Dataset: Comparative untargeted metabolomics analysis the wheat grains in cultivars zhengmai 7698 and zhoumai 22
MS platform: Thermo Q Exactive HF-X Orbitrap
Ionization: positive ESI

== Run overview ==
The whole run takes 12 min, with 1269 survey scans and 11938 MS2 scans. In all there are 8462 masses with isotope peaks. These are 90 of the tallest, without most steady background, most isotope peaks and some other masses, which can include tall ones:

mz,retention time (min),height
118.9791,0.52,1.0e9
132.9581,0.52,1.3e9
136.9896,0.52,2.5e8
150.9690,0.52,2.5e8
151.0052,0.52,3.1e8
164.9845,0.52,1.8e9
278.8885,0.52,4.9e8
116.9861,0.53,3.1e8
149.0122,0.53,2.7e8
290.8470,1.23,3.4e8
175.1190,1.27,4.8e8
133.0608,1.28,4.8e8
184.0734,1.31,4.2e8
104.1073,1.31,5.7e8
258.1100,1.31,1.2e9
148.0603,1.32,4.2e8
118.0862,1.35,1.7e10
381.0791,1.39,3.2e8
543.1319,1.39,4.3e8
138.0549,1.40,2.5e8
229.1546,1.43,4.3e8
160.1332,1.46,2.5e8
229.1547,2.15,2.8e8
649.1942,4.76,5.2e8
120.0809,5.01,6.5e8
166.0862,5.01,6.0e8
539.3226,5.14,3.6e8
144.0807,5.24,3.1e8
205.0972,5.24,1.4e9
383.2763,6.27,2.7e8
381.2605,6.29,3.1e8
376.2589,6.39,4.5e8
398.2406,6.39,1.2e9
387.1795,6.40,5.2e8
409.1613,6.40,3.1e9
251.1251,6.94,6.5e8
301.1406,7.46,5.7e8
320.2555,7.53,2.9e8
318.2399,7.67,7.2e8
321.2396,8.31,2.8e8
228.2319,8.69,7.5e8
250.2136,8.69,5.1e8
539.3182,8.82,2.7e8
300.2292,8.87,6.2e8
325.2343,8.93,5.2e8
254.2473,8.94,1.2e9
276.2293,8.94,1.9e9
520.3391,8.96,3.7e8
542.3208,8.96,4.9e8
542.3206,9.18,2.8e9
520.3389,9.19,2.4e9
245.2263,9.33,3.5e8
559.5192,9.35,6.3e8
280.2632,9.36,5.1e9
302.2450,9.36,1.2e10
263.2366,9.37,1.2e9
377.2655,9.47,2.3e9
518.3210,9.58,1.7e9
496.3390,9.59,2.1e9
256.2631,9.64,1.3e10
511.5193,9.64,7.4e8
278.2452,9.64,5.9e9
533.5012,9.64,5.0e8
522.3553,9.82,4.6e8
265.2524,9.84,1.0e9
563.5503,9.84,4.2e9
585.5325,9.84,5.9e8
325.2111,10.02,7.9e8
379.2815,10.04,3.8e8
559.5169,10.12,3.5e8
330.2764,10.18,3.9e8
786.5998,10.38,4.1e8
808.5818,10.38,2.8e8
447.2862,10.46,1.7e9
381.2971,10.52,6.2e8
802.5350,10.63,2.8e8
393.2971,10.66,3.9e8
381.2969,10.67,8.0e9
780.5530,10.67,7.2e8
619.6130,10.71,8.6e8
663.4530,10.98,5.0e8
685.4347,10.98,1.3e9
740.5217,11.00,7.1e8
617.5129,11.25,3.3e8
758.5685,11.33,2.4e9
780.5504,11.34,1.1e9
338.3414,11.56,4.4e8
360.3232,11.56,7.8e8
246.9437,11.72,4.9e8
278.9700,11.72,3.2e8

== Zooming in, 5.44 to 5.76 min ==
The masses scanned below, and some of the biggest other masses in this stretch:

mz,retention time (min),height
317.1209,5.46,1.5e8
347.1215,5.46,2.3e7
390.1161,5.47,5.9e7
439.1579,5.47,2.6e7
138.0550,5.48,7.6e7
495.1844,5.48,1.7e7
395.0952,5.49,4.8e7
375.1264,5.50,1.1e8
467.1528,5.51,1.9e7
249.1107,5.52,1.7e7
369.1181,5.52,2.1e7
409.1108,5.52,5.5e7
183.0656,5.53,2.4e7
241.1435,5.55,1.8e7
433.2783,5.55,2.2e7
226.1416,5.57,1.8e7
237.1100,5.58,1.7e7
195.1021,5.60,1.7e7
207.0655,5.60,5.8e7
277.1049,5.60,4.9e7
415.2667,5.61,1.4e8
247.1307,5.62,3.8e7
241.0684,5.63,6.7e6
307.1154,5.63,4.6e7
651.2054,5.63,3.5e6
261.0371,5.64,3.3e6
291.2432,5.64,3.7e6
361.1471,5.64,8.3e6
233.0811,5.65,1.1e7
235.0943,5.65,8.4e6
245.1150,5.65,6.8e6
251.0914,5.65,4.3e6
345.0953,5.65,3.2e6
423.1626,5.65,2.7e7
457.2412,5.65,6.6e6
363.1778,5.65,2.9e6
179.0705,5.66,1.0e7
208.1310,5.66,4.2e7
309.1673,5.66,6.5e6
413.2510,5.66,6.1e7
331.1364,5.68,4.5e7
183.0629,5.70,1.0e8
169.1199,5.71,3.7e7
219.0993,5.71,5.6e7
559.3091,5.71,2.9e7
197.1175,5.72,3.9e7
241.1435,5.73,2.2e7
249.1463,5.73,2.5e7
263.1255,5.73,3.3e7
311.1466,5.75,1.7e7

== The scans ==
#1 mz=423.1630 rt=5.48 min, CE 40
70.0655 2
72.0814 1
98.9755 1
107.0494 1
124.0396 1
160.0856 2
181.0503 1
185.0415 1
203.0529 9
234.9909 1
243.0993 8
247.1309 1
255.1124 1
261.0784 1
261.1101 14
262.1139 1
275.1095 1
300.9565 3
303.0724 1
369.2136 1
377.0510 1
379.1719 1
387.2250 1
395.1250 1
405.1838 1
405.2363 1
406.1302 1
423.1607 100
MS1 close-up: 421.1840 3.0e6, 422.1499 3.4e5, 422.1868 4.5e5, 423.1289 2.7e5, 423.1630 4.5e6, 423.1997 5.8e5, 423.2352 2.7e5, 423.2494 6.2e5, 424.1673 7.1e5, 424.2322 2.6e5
Mass differences fit C6H10O5 to 261.1101, C6H12O6 to 243.0993. Low-mass fragments fit 124.0396 C6H6NO2+, 107.0494 C7H7O+, 72.0814 C4H10N+, 70.0655 C4H8N+. Commonly read as 70.0655 (proline immonium), though other structures fit.

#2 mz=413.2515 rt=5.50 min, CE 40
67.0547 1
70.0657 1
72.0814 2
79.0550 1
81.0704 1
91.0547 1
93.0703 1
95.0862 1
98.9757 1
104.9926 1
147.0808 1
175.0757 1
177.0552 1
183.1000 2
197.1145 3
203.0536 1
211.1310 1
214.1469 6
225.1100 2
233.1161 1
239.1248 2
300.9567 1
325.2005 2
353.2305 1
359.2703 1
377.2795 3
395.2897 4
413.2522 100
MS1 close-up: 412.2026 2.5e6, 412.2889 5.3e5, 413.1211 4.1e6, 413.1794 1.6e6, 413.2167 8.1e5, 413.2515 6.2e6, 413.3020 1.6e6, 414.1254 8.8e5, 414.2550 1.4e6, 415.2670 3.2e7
Low-mass fragments fit 95.0862 C7H11+, 93.0703 C7H9+, 91.0547 C7H7+, 81.0704 C6H9+, 79.0550 C6H7+, 72.0814 C4H10N+, 70.0657 C4H8N+, 67.0547 C5H7+. Commonly read as 70.0657 (proline immonium), though other structures fit. The spectrum may be mixed.

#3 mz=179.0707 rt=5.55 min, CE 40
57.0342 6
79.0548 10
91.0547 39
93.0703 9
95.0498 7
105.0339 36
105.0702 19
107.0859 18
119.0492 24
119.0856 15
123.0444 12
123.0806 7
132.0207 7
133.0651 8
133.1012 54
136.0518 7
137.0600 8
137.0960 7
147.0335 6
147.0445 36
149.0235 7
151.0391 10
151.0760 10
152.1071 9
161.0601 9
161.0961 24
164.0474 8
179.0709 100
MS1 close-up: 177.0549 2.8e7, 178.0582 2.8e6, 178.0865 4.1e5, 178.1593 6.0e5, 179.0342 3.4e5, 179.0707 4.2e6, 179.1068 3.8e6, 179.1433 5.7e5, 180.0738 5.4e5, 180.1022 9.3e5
Ion C10H11O3+, likely [M+H]+ of C10H10O3; structure open. The spectrum may be mixed.
Peak formulas, by exact mass: 57.0342: C3H5O+; 79.0548: C6H7+; 91.0547: C7H7+; 93.0703: C7H9+; 95.0498: C6H7O+; 105.0339: C7H5O+; 105.0702: C8H9+; 107.0859: C8H11+; 119.0492: C8H7O+; 123.0444: C7H7O2+; 123.0806: C8H11O+; 133.0651: C9H9O+; 136.0518: C8H8O2+•; 137.0600: C8H9O2+; 147.0445: C9H7O2+; 149.0235: C8H5O3+; 151.0391: C8H7O3+; 151.0760: C9H11O2+; 161.0601: C10H9O2+; 164.0474: C9H8O3+•; 179.0709: C10H11O3+ (precursor)
Structure candidates for C10H10O3 [M+H]+, most likely first: O=C(OCC=CO)c1ccccc1 (in silico): 10%; Ethyl benzoylformate, CCOC(=O)C(=O)c1ccccc1: 10%; none of these: 80%

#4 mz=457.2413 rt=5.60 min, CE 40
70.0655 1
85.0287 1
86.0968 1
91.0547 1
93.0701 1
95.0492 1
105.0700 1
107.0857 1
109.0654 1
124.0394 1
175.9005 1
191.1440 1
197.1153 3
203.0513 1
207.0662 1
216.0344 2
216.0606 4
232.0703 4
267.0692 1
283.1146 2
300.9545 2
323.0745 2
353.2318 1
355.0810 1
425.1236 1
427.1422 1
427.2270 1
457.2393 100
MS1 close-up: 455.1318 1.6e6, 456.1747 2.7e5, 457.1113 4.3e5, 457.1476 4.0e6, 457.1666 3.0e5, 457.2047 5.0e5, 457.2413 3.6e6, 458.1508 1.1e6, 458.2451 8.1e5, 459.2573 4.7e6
Low-mass fragments fit 109.0654 C7H9O+, 107.0857 C8H11+, 105.0700 C8H9+, 93.0701 C7H9+, 91.0547 C7H7+, 86.0968 C5H12N+, 85.0287 C4H5O2+, 70.0655 C4H8N+. Commonly read as 91.0547 (benzyl or tropylium), 86.0968 (leucine or isoleucine immonium), 70.0655 (proline immonium), though other structures fit. The spectrum may be mixed.

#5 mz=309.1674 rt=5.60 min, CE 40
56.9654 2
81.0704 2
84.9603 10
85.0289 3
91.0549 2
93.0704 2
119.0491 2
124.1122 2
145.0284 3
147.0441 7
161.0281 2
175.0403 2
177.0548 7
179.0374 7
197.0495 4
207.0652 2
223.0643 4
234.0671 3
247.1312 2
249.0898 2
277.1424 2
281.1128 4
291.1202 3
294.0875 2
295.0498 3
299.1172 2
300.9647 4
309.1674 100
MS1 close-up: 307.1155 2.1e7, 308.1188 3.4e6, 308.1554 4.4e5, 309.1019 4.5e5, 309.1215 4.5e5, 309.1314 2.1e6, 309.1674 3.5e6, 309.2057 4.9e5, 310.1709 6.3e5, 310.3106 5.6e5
The ion is C15H26NaO5+. This scan alone may not settle the call. The spectrum may be mixed.

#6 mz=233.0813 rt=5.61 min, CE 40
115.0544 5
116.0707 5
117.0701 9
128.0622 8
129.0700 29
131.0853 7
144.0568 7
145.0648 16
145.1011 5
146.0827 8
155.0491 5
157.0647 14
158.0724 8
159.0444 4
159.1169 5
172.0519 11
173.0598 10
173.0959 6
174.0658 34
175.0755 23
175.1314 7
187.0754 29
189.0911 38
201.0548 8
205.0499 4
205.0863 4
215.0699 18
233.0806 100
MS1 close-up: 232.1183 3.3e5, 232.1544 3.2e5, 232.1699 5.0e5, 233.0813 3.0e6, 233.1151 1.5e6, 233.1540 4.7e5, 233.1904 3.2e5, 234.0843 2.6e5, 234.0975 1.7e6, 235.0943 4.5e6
The ion is C13H13O4+.
Peak formulas, by exact mass: 115.0544: C9H7+; 117.0701: C9H9+; 128.0622: C10H8+•; 129.0700: C10H9+; 131.0853: C10H11+; 144.0568: C10H8O+•; 145.0648: C10H9O+; 145.1011: C11H13+; 155.0491: C11H7O+; 157.0647: C11H9O+; 158.0724: C11H10O+•; 159.0444: C10H7O2+; 172.0519: C11H8O2+•; 173.0598: C11H9O2+; 175.0755: C11H11O2+; 187.0754: C12H11O2+; 189.0911: C12H13O2+; 201.0548: C12H9O3+; 205.0499: C11H9O4+; 205.0863: C12H13O3+; 215.0699: C13H11O3+; 233.0806: C13H13O4+ (precursor)

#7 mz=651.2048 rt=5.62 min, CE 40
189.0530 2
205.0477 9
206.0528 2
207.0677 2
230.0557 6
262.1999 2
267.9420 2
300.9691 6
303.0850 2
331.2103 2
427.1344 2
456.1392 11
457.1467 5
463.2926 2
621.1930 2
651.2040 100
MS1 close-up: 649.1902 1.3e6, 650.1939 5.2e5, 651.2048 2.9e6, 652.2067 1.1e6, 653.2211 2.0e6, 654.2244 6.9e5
Ion C32H36NaO13+, likely [M+Na]+ of C32H36O13; structure open.
Peak formulas, by exact mass: 189.0530: C9H10NaO3+; 205.0477: C9H10NaO4+; 230.0557: C11H11NaO4+•; 303.0850: C14H16NaO6+; 456.1392: C22H25NaO9+•; 457.1467: C22H26NaO9+; 621.1930: C31H34NaO12+; 651.2040: C32H36NaO13+ (precursor)

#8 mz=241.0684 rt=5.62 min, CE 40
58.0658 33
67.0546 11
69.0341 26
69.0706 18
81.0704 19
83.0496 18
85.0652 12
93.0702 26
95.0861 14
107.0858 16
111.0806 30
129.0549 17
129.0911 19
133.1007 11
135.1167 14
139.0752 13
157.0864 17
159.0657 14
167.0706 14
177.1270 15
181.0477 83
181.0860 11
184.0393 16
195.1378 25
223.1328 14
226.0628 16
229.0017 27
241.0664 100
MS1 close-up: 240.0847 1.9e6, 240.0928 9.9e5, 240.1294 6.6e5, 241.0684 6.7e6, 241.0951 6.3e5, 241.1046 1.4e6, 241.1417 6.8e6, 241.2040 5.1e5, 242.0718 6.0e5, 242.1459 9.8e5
Best ion formula, uncertain: C9H14NaO6+. The spectrum may be mixed.
Peak formulas, by exact mass: 67.0546: C5H7+; 69.0341: C4H5O+; 69.0706: C5H9+; 81.0704: C6H9+; 83.0496: C5H7O+; 85.0652: C5H9O+; 93.0702: C7H9+; 95.0861: C7H11+; 111.0806: C7H11O+; 129.0549: C6H9O3+; 129.0911: C7H13O2+; 139.0752: C8H11O2+; 157.0864: C8H13O3+; 159.0657: C7H11O4+; 167.0706: C9H11O3+; 181.0477: C7H10NaO4+; 241.0664: C9H14NaO6+ (precursor)
Structure candidates for C9H14O6 [M+Na]+, most likely first: triacetin, CC(=O)OCC(COC(C)=O)OC(C)=O: 10%; 3-acetyloxy-2-(acetyloxymethyl)-2-methylpropanoic acid, CC(=O)OCC(C)(COC(C)=O)C(=O)O: 4%; none of these: 86%

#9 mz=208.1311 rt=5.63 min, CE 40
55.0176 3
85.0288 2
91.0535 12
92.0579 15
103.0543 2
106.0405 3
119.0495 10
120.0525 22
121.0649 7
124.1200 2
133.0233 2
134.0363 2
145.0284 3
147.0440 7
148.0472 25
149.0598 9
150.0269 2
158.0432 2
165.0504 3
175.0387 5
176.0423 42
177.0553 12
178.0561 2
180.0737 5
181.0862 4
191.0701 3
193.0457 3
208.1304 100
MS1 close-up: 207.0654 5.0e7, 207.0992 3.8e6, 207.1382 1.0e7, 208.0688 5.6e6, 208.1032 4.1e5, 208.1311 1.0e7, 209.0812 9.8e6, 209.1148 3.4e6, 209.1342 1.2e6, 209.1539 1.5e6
Low-mass fragments fit 85.0288 C4H5O2+, 55.0176 C3H3O+.

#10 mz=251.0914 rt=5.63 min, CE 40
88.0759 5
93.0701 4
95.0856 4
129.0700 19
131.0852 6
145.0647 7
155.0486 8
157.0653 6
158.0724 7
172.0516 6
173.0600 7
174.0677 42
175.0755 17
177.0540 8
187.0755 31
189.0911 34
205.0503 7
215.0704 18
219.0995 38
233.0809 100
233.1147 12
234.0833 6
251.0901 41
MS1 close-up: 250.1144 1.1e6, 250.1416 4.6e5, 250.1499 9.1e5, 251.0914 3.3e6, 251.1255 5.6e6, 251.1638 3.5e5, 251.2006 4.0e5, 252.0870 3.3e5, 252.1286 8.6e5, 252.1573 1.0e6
Ion C13H15O5+, likely [M+H]+ of C13H14O5; structure open.
Peak formulas, by exact mass: 93.0701: C7H9+; 95.0856: C7H11+; 129.0700: C10H9+; 131.0852: C10H11+; 145.0647: C10H9O+; 155.0486: C11H7O+; 157.0653: C11H9O+; 173.0600: C11H9O2+; 174.0677: C11H10O2+•; 175.0755: C11H11O2+; 187.0755: C12H11O2+; 189.0911: C12H13O2+; 205.0503: C11H9O4+; 215.0704: C13H11O3+; 233.0809: C13H13O4+; 251.0901: C13H15O5+ (precursor)
Structure candidates for C13H14O5 [M+H]+, most likely first: Citrinin, CC1=C2C(=COC(C)C2C)C(=O)C(C(=O)O)=C1O: 35%; none of these: 65%

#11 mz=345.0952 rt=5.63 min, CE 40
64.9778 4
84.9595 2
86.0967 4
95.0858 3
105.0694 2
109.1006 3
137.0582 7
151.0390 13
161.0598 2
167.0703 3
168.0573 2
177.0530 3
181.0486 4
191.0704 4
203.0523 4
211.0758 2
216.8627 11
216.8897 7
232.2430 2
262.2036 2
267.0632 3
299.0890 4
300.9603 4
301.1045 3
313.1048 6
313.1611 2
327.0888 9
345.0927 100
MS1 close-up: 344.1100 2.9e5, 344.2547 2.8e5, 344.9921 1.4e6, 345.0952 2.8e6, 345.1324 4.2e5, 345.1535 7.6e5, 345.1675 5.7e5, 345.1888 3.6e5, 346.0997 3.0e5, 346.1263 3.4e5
Low-mass fragments fit 105.0694 C8H9+, 95.0858 C7H11+, 86.0967 C5H12N+. Commonly read as 86.0967 (leucine or isoleucine immonium), though other structures fit. The spectrum may be mixed.

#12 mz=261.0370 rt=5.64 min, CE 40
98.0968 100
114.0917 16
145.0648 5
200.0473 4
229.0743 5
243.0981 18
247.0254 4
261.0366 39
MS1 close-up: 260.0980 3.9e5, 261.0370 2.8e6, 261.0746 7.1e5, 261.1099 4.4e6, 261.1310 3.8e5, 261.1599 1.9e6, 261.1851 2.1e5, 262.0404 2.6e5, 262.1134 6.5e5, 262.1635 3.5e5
Not annotated. The spectrum may be mixed.

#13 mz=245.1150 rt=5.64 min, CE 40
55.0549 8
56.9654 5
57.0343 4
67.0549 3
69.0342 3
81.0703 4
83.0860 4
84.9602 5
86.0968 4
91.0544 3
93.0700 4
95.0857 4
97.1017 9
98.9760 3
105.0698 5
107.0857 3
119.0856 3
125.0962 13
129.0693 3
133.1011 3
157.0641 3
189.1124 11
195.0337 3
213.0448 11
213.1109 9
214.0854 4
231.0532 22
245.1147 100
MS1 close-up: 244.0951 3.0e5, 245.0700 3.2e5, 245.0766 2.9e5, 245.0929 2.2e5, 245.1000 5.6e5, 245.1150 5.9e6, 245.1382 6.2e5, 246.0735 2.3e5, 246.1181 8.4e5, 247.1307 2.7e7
Low-mass fragments fit 133.1011 C10H13+, 119.0856 C9H11+, 107.0857 C8H11+, 105.0698 C8H9+, 97.1017 C7H13+, 95.0857 C7H11+, 93.0700 C7H9+, 91.0544 C7H7+, 86.0968 C5H12N+, 83.0860 C6H11+, 81.0703 C6H9+, 69.0342 C4H5O+, 67.0549 C5H7+, 57.0343 C3H5O+, 55.0549 C4H7+. Commonly read as 91.0544 (benzyl or tropylium), 86.0968 (leucine or isoleucine immonium), though other structures fit.

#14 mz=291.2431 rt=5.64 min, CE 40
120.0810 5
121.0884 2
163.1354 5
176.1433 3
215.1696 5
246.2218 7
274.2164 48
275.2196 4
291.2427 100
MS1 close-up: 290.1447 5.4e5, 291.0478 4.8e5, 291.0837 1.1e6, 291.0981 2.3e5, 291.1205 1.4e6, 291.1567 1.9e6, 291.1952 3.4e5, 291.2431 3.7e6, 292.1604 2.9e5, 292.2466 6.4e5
Ion C18H31N2O+, likely [M+H]+ of C18H30N2O; structure open. The spectrum may be mixed.
Peak formulas, by exact mass: 120.0810: C8H10N+; 176.1433: C12H18N+; 246.2218: C17H28N+; 274.2164: C18H28NO+; 291.2427: C18H31N2O+ (precursor)

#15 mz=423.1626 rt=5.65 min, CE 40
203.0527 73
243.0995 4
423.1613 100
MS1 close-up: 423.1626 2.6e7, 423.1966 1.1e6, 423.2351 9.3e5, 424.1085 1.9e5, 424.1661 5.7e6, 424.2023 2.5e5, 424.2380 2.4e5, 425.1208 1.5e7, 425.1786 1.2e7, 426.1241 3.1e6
Ion C19H28NaO9+, likely [M+Na]+ of C19H28O9; structure open.
Peak formulas, by exact mass: 203.0527: C6H12NaO6+; 243.0995: C13H16NaO3+; 423.1613: C19H28NaO9+ (precursor)

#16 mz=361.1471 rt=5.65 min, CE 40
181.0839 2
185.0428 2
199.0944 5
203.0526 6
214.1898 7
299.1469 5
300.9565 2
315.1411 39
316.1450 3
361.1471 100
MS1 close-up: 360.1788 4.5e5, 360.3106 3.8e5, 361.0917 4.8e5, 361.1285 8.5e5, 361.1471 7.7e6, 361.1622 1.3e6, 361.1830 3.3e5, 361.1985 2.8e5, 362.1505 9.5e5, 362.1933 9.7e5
Ion C14H26NaO9+, likely [M+Na]+ of C14H26O9; structure open.
Peak formulas, by exact mass: 181.0839: C8H14NaO3+; 185.0428: C6H10NaO5+; 199.0944: C8H16NaO4+; 203.0526: C6H12NaO6+; 299.1469: C13H24NaO6+; 315.1411: C13H24NaO7+; 361.1471: C14H26NaO9+ (precursor)

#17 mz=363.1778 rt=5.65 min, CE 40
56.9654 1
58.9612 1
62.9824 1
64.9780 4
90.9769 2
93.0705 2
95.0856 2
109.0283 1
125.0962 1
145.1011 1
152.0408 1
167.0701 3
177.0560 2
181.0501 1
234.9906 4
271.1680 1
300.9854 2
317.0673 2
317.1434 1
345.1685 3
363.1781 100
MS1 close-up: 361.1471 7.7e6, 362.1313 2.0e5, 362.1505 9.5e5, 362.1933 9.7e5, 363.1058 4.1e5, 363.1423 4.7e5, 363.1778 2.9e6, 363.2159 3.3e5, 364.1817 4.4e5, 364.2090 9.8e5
Best ion formula, uncertain: C18H28NaO6+. This scan alone may not settle the call.

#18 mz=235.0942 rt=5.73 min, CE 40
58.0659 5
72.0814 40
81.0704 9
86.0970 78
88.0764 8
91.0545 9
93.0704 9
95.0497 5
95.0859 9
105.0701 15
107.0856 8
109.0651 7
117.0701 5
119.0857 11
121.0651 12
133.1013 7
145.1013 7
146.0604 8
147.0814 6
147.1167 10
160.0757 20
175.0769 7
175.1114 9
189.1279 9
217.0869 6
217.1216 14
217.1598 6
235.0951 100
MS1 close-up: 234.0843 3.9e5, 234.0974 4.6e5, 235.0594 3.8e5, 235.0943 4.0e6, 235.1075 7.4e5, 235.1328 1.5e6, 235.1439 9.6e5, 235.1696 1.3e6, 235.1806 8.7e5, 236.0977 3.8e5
Low-mass fragments fit 133.1013 C10H13+, 121.0651 C8H9O+, 119.0857 C9H11+, 109.0651 C7H9O+, 107.0856 C8H11+, 105.0701 C8H9+, 95.0859 C7H11+, 95.0497 C6H7O+, 93.0704 C7H9+, 91.0545 C7H7+, 88.0764 C4H10NO+, 86.0970 C5H12N+, 81.0704 C6H9+, 72.0814 C4H10N+, 58.0659 C3H8N+. Commonly read as 86.0970 (leucine or isoleucine immonium), though other structures fit. The spectrum may be mixed.

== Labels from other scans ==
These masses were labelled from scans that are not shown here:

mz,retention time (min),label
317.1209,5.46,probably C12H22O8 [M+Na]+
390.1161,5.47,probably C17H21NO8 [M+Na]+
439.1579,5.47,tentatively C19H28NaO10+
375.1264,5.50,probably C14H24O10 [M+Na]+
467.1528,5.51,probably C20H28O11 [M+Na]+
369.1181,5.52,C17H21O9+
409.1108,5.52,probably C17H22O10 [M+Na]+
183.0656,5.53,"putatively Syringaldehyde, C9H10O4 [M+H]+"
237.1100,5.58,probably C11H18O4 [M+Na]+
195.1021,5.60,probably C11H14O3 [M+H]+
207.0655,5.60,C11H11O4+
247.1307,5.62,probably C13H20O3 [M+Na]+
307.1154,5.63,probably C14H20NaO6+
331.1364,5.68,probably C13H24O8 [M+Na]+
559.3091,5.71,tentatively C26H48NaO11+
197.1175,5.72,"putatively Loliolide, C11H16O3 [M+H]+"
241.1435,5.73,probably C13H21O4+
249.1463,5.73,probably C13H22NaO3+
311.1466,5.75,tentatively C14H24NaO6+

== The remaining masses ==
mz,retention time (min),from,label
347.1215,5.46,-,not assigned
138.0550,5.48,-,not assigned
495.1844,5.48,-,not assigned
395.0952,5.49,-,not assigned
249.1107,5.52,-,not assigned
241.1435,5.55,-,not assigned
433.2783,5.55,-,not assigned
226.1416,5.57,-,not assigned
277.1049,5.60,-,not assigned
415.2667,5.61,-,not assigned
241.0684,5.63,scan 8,tentatively C9H14NaO6+ (the spectrum may be mixed)
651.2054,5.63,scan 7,probably C32H36O13 [M+Na]+
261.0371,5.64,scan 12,not assigned
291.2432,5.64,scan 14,probably C18H30N2O [M+H]+ (the spectrum may be mixed)
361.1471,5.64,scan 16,probably C14H26O9 [M+Na]+
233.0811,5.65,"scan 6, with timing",probably [M+H-H2O]+ of the molecule that gives 251.0914 (C13H14O5)
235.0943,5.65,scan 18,not assigned
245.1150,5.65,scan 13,not assigned
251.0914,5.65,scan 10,probably C13H14O5 [M+H]+
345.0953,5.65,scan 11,not assigned
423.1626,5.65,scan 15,probably C19H28O9 [M+Na]+
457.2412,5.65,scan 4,not assigned
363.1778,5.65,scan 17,tentatively C18H28NaO6+
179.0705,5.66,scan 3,probably C10H10O3 [M+H]+ (the spectrum may be mixed)
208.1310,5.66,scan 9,not assigned
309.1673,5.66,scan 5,probably C15H26NaO5+ (the spectrum may be mixed)
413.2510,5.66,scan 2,not assigned
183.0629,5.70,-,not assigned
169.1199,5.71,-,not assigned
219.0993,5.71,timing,probably [M+Na]+ of the molecule that gives 197.1175 (putatively Loliolide)
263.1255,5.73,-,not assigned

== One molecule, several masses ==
- At 5.65 min, 2 masses probably come from one molecule, C13H14O5: 251.0914 [M+H]+ and 233.0811 [M+H-H2O]+.
- At 5.72 min, 2 masses probably come from one molecule, putatively Loliolide (C11H16O3): 197.1175 [M+H]+ and 219.0993 [M+Na]+.